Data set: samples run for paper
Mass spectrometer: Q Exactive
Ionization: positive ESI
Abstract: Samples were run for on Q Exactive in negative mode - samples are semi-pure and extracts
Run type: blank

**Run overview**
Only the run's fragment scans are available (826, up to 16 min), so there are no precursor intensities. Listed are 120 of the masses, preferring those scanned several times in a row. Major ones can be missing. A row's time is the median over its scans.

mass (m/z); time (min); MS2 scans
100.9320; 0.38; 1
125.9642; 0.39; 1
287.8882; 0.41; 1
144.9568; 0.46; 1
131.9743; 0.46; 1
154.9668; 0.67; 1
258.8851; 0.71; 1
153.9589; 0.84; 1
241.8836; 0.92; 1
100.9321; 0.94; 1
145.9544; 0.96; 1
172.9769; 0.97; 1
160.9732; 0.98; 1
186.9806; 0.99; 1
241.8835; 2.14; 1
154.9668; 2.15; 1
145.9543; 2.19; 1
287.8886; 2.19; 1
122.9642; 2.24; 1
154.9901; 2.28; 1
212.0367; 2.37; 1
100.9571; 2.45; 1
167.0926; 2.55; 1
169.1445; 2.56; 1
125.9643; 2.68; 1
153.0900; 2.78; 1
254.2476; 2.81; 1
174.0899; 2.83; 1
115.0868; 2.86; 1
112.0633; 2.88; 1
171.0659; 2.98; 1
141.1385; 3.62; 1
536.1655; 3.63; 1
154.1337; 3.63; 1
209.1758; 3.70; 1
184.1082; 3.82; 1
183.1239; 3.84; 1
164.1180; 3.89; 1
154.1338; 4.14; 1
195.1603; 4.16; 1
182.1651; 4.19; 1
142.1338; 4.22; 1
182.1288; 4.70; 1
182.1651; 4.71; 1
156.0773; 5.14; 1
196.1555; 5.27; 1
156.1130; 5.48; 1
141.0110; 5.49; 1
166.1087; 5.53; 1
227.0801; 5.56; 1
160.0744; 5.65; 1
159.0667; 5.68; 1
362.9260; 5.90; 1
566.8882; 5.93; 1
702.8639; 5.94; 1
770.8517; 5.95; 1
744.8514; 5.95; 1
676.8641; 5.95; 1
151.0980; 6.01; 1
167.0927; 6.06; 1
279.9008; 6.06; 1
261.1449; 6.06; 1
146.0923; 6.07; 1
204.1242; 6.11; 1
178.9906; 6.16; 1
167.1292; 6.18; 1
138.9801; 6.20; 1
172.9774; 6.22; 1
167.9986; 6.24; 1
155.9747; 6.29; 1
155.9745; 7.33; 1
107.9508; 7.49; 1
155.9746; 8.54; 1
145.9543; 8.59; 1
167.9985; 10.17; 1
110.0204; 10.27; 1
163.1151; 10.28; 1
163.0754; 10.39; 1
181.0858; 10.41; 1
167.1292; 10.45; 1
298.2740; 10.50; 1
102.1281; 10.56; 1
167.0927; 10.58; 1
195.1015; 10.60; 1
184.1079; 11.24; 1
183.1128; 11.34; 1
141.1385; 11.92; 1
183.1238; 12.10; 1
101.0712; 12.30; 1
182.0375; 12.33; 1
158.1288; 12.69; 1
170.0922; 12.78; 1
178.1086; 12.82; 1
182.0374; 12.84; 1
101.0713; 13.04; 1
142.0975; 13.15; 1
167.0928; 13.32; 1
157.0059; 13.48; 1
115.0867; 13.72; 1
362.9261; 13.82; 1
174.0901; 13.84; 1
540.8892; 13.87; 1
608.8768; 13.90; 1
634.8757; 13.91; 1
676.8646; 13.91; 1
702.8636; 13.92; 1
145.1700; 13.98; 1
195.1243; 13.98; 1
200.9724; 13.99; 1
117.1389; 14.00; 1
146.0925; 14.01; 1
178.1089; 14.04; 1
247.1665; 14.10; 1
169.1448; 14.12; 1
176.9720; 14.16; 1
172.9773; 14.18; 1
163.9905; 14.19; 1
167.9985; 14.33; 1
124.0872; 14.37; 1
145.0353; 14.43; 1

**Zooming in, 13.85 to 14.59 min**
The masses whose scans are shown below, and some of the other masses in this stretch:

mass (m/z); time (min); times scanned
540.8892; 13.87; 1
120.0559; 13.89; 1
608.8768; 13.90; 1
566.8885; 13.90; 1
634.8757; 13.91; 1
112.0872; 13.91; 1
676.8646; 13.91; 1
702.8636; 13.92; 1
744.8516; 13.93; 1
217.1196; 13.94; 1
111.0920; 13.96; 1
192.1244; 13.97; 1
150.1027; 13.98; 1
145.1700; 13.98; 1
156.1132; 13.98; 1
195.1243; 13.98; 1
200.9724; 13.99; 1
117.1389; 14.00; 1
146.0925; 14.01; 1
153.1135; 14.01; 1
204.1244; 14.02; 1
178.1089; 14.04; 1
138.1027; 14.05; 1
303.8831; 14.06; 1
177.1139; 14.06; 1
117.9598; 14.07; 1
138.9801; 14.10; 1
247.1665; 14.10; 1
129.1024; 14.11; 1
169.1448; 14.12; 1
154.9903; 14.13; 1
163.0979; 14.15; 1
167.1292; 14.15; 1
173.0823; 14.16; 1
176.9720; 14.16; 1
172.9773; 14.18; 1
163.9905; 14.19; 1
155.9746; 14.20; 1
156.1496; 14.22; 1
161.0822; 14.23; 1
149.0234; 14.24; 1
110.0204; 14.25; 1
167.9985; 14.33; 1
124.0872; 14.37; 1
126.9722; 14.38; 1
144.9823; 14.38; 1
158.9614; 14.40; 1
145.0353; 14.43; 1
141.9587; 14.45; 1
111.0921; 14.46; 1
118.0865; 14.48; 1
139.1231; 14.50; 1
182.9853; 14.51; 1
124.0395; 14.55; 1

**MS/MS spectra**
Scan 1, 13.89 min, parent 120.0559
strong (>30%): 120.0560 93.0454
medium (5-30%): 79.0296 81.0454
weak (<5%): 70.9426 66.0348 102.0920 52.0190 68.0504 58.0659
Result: Composition C6H6N3+; not identified further.

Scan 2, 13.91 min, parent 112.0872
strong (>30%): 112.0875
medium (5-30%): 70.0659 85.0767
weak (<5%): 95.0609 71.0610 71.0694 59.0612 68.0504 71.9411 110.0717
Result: Likely formula C5H9N3 ([M+H]+, ion C5H10N3+).
Chance of each structure for C5H9N3 [M+H]+: 3-methyl-4,5-dihydropyrimidin-6-imine, CN1C=NC(=N)CC1: 0.11 | 2-methyl-6,7-dihydro-3H-1,3,5-triazepine, CC1=NCCN=CN1: 0.04 | 1-methyl-6,7-dihydro-1,3,5-triazepine, CN1C=NC=NCC1: 0.04 | other: 0.81

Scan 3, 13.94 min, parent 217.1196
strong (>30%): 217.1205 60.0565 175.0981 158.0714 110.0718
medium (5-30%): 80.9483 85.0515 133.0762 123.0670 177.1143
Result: Likely formula C10H12N6 ([M+H]+, ion C10H13N6+).

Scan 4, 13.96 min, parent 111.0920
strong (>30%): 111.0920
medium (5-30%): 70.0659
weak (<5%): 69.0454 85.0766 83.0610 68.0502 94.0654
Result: Composition C6H11N2+; not identified further.

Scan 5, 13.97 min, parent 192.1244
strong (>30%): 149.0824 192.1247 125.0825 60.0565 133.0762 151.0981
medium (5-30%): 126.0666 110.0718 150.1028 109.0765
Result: Composition C9H14N5+; not identified further.

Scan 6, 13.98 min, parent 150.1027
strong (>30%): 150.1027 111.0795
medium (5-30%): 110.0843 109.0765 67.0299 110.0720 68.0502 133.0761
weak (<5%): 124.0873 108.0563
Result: Composition C8H12N3+; not identified further.

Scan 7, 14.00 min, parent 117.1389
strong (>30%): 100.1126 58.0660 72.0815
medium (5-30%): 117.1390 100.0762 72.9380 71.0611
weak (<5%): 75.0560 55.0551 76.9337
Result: Likely formula C6H16N2 ([M+H]+, ion C6H17N2+). Likely class: Organonitrogen compounds.

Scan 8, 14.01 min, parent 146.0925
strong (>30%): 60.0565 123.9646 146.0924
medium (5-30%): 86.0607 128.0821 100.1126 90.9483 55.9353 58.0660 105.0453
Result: Likely formula C5H11N3O2 ([M+H]+, ion C5H12N3O2+).

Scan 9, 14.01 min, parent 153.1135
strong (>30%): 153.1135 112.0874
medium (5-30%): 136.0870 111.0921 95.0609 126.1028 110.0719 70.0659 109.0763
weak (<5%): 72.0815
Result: Composition C7H13N4+; not identified further.

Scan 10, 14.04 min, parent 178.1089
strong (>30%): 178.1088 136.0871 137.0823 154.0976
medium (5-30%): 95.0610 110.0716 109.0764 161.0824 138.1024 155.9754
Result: Composition C8H12N5+; not identified further.

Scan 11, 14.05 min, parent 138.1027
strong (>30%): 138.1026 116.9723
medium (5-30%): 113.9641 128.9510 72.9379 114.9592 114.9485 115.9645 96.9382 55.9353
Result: Best ion formula, uncertain: C7H12N3+. This spectrum alone may not be enough to confirm it. Much of the strong signal is not assigned to this ion.

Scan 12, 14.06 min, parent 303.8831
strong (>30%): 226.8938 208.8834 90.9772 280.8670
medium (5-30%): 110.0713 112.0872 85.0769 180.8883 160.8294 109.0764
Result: Likely inorganic or metal-containing ion.

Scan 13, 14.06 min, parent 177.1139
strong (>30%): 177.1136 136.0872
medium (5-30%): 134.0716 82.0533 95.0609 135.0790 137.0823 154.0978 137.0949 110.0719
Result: Composition C9H13N4+; not identified further.

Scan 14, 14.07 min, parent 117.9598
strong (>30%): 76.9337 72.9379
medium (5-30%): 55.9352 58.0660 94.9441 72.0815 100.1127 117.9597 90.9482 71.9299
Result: Likely inorganic or metal-containing ion.

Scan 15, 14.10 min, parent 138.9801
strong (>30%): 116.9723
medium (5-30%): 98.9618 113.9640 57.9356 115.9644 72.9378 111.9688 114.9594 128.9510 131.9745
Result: Likely inorganic or metal-containing ion.

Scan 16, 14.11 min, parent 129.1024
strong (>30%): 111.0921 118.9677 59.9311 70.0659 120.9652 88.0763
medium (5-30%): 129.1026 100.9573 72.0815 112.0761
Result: Composition C6H13N2O+; not identified further.

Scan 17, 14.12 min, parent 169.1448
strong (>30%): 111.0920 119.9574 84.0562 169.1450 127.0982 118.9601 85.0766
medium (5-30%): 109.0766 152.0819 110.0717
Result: Likely formula C8H16N4 ([M+H]+, ion C8H17N4+).

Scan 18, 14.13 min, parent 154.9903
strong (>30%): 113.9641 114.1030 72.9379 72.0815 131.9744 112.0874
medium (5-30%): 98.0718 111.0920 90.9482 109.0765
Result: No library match. Formula: undetermined.

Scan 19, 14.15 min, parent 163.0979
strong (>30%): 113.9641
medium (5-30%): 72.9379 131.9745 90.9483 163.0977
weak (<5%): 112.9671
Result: Composition C8H11N4+; not identified further. A better scan would help confirm this. Much of the strong signal is not assigned to this ion.

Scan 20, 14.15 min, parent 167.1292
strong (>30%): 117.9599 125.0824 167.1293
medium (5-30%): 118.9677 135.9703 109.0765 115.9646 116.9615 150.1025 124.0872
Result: Likely formula C8H14N4 ([M+H]+, ion C8H15N4+). Much of the strong signal is not assigned to this ion.

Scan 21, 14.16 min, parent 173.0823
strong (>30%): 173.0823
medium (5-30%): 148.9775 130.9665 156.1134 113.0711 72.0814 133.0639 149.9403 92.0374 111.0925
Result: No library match. Formula: undetermined.

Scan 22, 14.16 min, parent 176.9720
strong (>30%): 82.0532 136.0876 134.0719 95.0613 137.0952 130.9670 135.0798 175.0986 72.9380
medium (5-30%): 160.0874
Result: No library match. Formula: undetermined. Mass differences fit CH2O2 to 130.9670.

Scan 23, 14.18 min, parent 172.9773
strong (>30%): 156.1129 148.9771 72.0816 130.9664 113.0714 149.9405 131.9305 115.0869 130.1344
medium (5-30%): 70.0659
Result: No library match. Formula: undetermined. Mass differences fit C2H2O to 130.9664.

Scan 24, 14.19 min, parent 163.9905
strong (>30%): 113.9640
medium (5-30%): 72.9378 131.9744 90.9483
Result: Likely inorganic or metal-containing ion.

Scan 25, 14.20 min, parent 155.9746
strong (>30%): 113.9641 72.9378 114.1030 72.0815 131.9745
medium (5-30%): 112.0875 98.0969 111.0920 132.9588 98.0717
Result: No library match. Formula: undetermined. Mass differences fit C2H2O to 113.9641.

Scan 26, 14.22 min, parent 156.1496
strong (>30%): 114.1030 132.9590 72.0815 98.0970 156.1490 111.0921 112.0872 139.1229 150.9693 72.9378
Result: Likely formula C8H17N3 ([M+H]+, ion C8H18N3+).

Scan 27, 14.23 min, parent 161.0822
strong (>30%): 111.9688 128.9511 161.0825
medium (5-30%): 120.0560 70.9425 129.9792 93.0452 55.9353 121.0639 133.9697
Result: Best ion formula, uncertain: C8H9N4+. Another ion of the same compound would help confirm this. Much of the strong signal is not assigned to this ion.

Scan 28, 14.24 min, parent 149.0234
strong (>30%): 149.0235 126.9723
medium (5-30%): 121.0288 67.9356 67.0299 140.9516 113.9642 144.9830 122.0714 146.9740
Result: Best ion formula, uncertain: C8H5O3+.

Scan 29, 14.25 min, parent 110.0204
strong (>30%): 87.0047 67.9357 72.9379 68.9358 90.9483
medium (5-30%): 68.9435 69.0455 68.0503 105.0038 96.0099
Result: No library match. Formula: undetermined.

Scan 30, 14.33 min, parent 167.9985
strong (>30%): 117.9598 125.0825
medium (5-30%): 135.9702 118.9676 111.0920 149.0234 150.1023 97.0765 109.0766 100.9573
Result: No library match. Formula: undetermined.

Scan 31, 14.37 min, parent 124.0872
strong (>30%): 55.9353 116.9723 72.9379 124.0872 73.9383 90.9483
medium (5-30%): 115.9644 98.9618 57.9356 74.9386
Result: Likely inorganic or metal-containing ion.

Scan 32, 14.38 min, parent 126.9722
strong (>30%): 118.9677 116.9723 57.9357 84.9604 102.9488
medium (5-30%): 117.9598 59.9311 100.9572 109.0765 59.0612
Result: Likely inorganic or metal-containing ion.

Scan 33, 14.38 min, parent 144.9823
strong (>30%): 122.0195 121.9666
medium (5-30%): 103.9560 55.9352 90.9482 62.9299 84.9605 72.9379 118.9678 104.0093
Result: Likely inorganic or metal-containing ion.

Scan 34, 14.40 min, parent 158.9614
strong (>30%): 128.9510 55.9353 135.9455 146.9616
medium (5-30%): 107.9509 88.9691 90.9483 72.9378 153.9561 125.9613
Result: Likely salt cluster ion.

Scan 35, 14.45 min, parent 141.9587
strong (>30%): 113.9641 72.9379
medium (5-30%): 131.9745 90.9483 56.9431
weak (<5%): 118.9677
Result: Likely inorganic or metal-containing ion.

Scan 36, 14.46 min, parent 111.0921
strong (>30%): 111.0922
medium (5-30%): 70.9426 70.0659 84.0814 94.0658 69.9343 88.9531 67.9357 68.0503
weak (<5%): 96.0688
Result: Composition C6H11N2+; not identified further.

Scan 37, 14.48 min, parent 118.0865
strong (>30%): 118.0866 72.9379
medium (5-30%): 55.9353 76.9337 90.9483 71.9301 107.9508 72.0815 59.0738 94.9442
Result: Best ion formula, uncertain: C5H12NO2+. Much of the strong signal is not assigned to this ion.

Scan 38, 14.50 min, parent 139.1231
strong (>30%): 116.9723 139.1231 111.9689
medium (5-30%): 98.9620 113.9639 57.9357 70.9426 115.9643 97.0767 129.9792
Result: Best ion formula, uncertain: C8H15N2+. This spectrum alone may not be enough to confirm it. Much of the strong signal is not assigned to this ion.

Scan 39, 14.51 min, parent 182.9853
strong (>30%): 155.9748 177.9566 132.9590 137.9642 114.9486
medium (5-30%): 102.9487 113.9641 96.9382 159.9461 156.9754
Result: Likely inorganic or metal-containing ion.

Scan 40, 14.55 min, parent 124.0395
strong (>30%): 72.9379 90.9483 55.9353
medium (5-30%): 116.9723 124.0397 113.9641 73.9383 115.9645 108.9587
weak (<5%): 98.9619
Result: Likely inorganic or metal-containing ion.

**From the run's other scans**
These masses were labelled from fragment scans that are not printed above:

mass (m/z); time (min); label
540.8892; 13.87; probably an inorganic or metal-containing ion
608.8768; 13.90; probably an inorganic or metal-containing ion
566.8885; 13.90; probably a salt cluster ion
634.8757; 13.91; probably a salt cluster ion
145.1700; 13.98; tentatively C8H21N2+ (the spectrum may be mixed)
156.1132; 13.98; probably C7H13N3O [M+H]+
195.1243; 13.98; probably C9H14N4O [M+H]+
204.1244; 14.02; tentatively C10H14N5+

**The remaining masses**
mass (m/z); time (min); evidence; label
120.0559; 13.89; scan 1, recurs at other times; C6H6N3+ (perhaps background, or a peak's tail)
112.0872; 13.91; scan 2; probably C5H9N3 [M+H]+
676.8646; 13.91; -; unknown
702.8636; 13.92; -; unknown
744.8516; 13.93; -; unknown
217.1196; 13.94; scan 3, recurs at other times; probably C10H12N6 [M+H]+ (perhaps background, or a peak's tail)
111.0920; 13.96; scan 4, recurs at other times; C6H11N2+ (perhaps background, or a peak's tail)
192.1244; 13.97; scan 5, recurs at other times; C9H14N5+ (perhaps background, or a peak's tail)
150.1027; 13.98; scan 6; C8H12N3+
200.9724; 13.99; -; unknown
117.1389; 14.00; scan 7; probably C6H16N2 [M+H]+
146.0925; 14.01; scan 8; probably C5H11N3O2 [M+H]+
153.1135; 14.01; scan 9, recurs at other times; C7H13N4+ (perhaps background, or a peak's tail)
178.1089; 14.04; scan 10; C8H12N5+
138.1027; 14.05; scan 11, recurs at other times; tentatively C7H12N3+ (the spectrum may be mixed) (perhaps background, or a peak's tail)
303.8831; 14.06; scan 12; probably an inorganic or metal-containing ion
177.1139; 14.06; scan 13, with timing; probably [M+H-H2O]+ of the molecule that gives 195.1243 (C9H14N4O)
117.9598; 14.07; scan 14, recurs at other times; probably an inorganic or metal-containing ion (perhaps background, or a peak's tail)
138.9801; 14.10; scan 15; probably an inorganic or metal-containing ion
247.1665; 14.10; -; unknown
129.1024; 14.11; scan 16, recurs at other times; probably C6H13N2O+ (perhaps background, or a peak's tail)
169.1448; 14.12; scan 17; probably C8H16N4 [M+H]+
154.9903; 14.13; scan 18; unknown
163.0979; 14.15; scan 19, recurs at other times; probably C8H11N4+ (the spectrum may be mixed) (perhaps background, or a peak's tail)
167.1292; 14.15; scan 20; probably C8H14N4 [M+H]+ (the spectrum may be mixed)
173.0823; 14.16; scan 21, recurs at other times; unknown (perhaps background, or a peak's tail)
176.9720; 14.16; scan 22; unknown
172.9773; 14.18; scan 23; unknown
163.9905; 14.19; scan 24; probably an inorganic or metal-containing ion
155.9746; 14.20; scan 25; unknown
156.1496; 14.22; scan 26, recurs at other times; probably C8H17N3 [M+H]+ (perhaps background, or a peak's tail)
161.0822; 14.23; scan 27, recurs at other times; tentatively C8H9N4+ (the spectrum may be mixed) (perhaps background, or a peak's tail)
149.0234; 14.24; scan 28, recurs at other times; tentatively C8H5O3+ (perhaps background, or a peak's tail)
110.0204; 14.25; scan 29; unknown
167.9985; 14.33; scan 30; unknown
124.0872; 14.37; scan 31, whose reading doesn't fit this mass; unknown
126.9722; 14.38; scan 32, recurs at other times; probably an inorganic or metal-containing ion (perhaps background, or a peak's tail)
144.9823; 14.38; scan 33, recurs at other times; probably an inorganic or metal-containing ion (perhaps background, or a peak's tail)
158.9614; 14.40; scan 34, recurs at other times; probably a salt cluster ion (perhaps background, or a peak's tail)
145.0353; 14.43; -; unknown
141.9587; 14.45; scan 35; probably an inorganic or metal-containing ion
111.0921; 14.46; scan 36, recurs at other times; C6H11N2+ (perhaps background, or a peak's tail)
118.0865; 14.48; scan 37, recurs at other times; tentatively C5H12NO2+ (the spectrum may be mixed) (perhaps background, or a peak's tail)
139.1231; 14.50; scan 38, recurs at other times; tentatively C8H15N2+ (the spectrum may be mixed) (perhaps background, or a peak's tail)
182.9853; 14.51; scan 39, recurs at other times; probably an inorganic or metal-containing ion (perhaps background, or a peak's tail)
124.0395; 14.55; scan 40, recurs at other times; probably an inorganic or metal-containing ion (perhaps background, or a peak's tail)

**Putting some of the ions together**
- At 13.98 min, 2 masses probably come from one molecule, C9H14N4O: 195.1243 [M+H]+ and 177.1139 [M+H-H2O]+.